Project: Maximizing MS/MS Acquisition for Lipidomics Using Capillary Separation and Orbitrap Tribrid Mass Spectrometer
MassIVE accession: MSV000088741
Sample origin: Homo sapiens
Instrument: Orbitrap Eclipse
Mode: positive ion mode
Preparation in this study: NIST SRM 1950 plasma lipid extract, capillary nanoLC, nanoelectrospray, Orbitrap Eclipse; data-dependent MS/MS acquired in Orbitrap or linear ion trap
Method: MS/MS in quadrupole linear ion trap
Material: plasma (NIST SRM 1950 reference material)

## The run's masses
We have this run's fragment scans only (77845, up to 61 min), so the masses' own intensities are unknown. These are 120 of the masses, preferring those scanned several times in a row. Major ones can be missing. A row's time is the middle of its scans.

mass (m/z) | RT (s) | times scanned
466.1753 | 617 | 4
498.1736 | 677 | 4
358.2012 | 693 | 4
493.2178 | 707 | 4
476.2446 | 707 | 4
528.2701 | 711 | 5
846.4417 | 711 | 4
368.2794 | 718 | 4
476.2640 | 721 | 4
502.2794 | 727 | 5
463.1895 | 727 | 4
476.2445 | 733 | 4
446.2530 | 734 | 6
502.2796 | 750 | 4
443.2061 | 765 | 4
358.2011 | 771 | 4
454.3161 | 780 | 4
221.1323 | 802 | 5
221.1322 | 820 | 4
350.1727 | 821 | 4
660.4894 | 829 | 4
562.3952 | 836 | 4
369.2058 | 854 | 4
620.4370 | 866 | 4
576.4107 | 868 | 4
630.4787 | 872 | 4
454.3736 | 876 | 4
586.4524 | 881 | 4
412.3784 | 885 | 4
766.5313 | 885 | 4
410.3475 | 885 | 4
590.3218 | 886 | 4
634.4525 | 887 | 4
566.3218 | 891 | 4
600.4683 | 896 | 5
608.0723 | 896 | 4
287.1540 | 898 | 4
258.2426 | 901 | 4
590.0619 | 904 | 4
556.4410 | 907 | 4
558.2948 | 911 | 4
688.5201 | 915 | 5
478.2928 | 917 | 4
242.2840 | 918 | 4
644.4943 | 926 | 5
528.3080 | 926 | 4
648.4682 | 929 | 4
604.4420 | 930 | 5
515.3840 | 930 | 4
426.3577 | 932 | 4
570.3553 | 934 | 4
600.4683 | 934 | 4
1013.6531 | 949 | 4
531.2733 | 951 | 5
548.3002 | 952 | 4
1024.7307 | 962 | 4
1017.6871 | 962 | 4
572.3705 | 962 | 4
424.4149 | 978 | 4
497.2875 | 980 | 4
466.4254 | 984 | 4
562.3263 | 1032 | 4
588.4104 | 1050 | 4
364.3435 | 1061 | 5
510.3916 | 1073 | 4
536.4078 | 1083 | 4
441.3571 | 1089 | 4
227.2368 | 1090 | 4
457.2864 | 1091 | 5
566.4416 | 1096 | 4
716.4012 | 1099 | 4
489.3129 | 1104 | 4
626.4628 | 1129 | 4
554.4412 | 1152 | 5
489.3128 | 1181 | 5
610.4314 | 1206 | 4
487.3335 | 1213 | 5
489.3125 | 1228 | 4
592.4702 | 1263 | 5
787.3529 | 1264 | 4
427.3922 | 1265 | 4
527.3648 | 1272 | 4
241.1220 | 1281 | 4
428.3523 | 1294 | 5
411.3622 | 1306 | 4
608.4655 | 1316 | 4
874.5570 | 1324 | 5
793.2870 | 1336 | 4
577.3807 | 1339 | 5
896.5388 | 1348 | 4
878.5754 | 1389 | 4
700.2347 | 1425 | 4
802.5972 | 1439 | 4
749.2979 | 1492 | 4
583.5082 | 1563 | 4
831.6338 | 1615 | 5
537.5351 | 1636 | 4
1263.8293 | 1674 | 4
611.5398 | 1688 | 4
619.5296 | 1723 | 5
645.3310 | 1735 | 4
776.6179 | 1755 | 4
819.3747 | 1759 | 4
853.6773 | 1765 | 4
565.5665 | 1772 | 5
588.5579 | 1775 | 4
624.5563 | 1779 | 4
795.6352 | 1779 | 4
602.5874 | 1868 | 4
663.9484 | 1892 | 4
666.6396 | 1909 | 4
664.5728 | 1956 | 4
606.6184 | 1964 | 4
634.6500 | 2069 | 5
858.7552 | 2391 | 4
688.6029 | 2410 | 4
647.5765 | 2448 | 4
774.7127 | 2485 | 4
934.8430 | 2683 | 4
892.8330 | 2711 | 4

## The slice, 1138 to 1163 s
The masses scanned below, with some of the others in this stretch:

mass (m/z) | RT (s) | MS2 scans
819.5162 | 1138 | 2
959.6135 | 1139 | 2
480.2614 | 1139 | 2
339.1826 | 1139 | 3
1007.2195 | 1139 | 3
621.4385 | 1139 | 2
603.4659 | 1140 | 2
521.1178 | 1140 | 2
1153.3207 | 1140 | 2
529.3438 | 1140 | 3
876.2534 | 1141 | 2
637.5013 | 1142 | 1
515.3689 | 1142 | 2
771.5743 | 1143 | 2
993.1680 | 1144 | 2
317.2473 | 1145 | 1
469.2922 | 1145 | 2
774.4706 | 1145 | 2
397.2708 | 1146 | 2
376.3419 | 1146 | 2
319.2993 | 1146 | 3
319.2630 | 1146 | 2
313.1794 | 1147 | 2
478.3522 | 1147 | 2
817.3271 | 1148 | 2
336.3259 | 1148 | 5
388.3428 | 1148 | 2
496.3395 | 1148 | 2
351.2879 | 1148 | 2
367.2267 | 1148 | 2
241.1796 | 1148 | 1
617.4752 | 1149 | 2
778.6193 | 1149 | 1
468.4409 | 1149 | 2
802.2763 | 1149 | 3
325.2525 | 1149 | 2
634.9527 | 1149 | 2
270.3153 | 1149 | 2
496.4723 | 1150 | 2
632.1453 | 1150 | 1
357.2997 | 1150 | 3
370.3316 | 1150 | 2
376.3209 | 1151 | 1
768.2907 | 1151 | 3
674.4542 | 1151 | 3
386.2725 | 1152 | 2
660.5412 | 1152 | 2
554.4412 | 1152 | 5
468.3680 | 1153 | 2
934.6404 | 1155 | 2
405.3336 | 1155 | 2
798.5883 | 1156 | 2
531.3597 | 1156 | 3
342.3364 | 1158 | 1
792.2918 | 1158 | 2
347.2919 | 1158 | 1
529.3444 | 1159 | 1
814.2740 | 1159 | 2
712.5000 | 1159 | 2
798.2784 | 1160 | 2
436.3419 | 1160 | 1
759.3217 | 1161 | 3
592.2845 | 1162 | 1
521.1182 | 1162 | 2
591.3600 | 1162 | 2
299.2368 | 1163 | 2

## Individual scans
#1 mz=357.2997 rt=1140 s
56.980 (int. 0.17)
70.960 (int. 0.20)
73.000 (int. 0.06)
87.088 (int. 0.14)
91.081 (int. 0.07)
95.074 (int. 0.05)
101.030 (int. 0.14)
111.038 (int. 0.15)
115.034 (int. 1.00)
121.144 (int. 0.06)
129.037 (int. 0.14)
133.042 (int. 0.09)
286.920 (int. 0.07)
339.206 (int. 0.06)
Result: Ion formula C21H41O4+; adduct and structure open. This scan alone may not settle the call. Much of the strong signal is not assigned to this ion.

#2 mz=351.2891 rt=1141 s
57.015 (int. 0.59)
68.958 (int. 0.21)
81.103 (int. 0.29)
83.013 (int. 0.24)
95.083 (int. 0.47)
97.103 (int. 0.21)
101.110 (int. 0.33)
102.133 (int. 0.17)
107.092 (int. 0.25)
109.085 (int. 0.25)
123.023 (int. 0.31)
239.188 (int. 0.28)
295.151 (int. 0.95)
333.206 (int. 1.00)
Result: Formula: undetermined. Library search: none.

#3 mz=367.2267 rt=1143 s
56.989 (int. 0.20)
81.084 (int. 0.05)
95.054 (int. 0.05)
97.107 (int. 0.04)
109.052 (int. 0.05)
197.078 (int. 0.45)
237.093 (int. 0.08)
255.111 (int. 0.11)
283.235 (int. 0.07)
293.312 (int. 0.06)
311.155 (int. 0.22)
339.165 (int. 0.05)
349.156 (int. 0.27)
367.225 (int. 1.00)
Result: Ion formula C24H31O3+; adduct and structure open. This scan alone may not settle the call. Much of the strong signal is not assigned to this ion.

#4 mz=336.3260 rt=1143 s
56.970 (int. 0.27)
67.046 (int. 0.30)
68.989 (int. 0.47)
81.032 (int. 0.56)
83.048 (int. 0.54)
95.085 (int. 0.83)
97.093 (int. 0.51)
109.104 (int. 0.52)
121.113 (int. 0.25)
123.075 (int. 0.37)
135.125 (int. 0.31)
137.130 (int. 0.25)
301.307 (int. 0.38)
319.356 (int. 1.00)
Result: Ion formula C22H42NO+; adduct and structure open. This scan alone may not settle the call. Much of the strong signal is not assigned to this ion.

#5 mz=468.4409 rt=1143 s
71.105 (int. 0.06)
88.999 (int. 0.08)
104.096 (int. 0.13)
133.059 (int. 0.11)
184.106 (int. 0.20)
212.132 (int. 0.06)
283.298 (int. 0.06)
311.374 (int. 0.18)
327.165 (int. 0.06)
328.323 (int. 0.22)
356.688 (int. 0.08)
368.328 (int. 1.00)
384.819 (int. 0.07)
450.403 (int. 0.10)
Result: Tentative composition C29H58NO3+.
Peaks:
- m/z 283.298 C19H39O+

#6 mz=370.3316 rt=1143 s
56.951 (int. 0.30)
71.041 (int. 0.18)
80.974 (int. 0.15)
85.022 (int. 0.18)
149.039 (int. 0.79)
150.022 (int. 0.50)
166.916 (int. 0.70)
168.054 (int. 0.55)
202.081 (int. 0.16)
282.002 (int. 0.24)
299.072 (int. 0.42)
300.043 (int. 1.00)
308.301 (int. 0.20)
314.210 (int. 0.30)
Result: Tentative composition C22H44NO3+. Much of the strong signal is not assigned to this ion.

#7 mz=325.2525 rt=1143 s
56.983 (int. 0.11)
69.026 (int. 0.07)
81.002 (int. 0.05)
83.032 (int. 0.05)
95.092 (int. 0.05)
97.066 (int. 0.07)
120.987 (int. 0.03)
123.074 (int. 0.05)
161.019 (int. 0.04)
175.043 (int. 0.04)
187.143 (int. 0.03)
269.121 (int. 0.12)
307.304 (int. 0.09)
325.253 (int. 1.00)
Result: Ion formula C23H33O+; adduct and structure open. This scan alone may not settle the call.

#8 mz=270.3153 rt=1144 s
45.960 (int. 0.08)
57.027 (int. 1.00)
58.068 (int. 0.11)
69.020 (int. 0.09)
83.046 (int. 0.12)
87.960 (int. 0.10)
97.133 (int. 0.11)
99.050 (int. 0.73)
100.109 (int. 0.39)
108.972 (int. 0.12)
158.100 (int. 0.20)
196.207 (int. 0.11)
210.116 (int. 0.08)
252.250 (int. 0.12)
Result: Tentative composition C18H40N+. Much of the strong signal is not assigned to this ion.

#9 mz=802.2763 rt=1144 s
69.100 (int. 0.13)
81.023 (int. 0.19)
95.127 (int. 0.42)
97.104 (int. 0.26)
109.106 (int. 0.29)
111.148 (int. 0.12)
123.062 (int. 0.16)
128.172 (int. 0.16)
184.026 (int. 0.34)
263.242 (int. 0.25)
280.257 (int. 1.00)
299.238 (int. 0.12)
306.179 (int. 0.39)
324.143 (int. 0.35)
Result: Formula: undetermined. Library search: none.

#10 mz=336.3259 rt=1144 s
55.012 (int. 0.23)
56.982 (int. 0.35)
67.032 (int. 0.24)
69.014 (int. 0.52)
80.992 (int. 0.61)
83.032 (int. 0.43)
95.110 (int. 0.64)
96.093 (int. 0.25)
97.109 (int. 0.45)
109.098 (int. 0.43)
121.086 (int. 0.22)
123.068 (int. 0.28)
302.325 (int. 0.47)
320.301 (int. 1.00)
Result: Ion formula C22H42NO+; adduct and structure open. This scan alone may not settle the call. Much of the strong signal is not assigned to this ion.

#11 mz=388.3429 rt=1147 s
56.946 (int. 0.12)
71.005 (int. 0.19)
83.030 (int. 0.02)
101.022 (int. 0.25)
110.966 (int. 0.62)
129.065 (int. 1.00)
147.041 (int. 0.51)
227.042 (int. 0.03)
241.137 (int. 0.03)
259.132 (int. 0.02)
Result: Tentative composition C22H46NO4+. This scan alone may not settle the call. Much of the strong signal is not assigned to this ion.

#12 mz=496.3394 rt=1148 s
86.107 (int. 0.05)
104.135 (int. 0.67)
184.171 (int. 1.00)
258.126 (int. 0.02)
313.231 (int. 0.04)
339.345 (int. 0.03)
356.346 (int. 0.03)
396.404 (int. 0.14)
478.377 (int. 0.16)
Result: Tentative composition C24H51NO7P+.

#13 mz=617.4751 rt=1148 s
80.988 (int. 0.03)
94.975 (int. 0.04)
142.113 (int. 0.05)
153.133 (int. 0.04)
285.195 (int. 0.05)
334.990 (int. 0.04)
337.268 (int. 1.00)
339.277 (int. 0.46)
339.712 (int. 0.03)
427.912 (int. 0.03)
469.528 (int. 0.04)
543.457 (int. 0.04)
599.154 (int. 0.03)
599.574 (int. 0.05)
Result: Tentative composition C36H66NaO6+. This scan alone may not settle the call.

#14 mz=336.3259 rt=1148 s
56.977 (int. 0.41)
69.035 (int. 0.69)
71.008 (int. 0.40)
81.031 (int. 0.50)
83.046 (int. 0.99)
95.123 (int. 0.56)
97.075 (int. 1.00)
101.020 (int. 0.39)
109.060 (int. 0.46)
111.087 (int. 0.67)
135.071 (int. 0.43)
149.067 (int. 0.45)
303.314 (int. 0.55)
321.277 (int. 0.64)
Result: Ion formula C22H42NO+; adduct and structure open. This scan alone may not settle the call. Much of the strong signal is not assigned to this ion.

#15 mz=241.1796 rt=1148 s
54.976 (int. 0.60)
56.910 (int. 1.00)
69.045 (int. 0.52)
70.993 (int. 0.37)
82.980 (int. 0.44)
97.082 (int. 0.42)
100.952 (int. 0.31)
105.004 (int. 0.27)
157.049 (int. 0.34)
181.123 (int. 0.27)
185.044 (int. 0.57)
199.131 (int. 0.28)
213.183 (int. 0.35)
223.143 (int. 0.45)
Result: Tentative composition C14H25O3+. Another ion of the same compound would help confirm this. Much of the strong signal is not assigned to this ion.

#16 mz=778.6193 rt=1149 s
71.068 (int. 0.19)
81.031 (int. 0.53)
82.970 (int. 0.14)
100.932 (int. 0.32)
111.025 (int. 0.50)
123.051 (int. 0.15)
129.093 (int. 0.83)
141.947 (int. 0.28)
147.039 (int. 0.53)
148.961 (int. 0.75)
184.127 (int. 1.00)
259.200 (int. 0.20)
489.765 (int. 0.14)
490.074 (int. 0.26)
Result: Tentative composition C46H84NO8+. Another ion of the same compound would help confirm this. Much of the strong signal is not assigned to this ion.

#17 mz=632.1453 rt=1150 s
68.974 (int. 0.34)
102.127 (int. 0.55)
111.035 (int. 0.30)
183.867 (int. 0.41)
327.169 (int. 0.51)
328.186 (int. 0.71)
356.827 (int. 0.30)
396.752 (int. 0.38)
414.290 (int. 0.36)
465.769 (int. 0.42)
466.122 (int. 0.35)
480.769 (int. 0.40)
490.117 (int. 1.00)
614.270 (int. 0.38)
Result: Formula: undetermined. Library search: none.

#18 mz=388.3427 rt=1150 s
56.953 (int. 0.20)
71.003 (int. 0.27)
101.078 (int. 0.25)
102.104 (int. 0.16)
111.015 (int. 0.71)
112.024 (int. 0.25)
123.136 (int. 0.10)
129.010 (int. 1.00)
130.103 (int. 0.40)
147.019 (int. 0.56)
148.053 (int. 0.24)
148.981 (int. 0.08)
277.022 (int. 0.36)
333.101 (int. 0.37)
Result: Ion formula C22H46NO4+; adduct and structure open. This scan alone may not settle the call. Much of the strong signal is not assigned to this ion.

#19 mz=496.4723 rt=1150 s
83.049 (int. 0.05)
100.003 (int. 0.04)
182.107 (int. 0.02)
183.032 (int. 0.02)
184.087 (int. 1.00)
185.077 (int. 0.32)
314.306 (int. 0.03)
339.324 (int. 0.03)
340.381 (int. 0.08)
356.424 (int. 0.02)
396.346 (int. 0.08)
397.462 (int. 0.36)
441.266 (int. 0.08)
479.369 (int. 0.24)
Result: Tentative composition C31H62NO3+.

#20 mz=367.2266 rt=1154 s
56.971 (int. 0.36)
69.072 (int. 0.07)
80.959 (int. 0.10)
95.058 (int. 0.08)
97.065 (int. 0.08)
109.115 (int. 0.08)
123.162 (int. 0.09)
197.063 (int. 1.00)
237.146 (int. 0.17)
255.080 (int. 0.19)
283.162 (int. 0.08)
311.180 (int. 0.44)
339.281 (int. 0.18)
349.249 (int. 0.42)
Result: Tentative composition C24H31O3+.

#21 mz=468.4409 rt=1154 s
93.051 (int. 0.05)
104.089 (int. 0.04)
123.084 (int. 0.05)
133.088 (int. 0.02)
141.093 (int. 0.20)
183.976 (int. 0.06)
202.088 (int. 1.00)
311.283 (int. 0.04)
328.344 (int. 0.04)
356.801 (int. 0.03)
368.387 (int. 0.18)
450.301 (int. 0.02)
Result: Tentative composition C29H58NO3+. This scan alone may not settle the call.

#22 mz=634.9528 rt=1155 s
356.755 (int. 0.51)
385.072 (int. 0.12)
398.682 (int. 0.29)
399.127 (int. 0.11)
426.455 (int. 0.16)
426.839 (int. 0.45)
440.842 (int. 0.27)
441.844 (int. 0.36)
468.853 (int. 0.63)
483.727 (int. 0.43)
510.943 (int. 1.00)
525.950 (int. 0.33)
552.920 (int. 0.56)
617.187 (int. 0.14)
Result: Likely inorganic or metal-containing ion.

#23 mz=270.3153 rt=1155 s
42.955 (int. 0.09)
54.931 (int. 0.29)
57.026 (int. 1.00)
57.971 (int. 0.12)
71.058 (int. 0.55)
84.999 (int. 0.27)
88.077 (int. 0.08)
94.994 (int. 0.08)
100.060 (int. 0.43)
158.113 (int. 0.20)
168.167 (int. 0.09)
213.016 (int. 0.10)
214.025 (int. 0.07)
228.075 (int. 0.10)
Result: Tentative composition C18H40N+. Much of the strong signal is not assigned to this ion.

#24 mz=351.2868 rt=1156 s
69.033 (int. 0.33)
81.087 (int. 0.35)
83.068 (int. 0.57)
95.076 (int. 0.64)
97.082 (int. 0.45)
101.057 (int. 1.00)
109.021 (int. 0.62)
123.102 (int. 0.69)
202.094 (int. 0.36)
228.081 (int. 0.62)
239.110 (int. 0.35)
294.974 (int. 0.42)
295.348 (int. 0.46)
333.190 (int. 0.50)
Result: Formula: undetermined. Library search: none.

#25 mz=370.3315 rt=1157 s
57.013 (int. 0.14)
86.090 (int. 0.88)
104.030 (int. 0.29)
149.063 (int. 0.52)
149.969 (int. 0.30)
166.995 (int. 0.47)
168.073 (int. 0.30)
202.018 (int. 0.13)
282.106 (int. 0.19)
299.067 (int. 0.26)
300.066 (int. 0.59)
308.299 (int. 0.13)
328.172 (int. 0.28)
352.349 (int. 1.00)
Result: Tentative composition C22H44NO3+. This scan alone may not settle the call. Much of the strong signal is not assigned to this ion.

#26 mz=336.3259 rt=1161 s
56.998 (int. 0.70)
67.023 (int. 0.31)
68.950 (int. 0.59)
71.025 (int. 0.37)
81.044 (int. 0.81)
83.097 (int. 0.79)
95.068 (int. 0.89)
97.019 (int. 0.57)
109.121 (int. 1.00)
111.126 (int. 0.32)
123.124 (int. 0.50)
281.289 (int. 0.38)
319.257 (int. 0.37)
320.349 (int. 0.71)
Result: Formula: undetermined. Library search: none.

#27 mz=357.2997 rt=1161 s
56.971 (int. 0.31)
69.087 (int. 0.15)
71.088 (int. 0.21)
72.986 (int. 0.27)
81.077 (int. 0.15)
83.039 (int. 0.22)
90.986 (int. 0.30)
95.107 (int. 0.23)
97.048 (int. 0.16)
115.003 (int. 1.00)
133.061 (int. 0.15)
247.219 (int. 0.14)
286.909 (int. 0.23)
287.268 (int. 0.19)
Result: Tentative composition C21H41O4+. Much of the strong signal is not assigned to this ion.

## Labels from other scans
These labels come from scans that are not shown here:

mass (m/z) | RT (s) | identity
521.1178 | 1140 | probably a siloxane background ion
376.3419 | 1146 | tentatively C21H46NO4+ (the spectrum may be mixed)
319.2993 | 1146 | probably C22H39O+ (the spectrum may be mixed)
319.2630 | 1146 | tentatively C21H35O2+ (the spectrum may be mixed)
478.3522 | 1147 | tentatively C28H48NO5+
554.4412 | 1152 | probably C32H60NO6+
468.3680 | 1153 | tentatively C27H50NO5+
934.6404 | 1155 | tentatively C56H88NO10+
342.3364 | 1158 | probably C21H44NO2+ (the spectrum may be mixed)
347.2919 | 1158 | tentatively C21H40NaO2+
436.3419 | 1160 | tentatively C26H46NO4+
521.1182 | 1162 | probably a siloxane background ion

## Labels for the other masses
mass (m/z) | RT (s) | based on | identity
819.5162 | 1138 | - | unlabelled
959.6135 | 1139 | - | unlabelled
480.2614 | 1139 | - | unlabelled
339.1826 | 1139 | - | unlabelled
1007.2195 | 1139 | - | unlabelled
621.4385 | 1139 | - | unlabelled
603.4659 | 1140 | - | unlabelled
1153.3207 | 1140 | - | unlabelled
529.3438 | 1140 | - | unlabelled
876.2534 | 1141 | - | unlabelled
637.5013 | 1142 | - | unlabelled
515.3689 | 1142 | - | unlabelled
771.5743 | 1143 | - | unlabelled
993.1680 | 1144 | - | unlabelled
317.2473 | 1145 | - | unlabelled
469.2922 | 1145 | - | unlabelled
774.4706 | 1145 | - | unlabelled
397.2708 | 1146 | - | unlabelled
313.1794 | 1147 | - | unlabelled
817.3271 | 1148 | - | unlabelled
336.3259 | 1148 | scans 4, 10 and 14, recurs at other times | probably C22H42NO+ (the spectrum may be mixed) (perhaps background, or a peak's tail)
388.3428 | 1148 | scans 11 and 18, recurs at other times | tentatively C22H46NO4+ (the spectrum may be mixed) (perhaps background, or a peak's tail)
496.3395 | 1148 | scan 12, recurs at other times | tentatively C24H51NO7P+ (perhaps background, or a peak's tail)
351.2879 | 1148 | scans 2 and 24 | unlabelled
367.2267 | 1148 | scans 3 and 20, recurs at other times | probably C24H31O3+ (the spectrum may be mixed) (perhaps background, or a peak's tail)
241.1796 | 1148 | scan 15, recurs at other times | tentatively C14H25O3+ (the spectrum may be mixed) (perhaps background, or a peak's tail)
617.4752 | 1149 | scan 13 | tentatively C36H66NaO6+
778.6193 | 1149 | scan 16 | tentatively C46H84NO8+ (the spectrum may be mixed)
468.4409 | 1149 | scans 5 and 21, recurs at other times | tentatively C29H58NO3+ (perhaps background, or a peak's tail)
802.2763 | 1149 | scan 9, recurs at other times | unlabelled (perhaps background, or a peak's tail)
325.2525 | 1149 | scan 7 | probably C23H33O+
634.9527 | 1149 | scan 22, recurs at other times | probably an inorganic or metal-containing ion (perhaps background, or a peak's tail)
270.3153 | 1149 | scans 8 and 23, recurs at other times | tentatively C18H40N+ (the spectrum may be mixed) (perhaps background, or a peak's tail)
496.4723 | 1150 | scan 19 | tentatively C31H62NO3+
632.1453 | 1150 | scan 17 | unlabelled
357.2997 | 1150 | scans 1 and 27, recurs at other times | probably C21H41O4+ (the spectrum may be mixed) (perhaps background, or a peak's tail)
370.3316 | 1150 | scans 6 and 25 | tentatively C22H44NO3+ (the spectrum may be mixed)
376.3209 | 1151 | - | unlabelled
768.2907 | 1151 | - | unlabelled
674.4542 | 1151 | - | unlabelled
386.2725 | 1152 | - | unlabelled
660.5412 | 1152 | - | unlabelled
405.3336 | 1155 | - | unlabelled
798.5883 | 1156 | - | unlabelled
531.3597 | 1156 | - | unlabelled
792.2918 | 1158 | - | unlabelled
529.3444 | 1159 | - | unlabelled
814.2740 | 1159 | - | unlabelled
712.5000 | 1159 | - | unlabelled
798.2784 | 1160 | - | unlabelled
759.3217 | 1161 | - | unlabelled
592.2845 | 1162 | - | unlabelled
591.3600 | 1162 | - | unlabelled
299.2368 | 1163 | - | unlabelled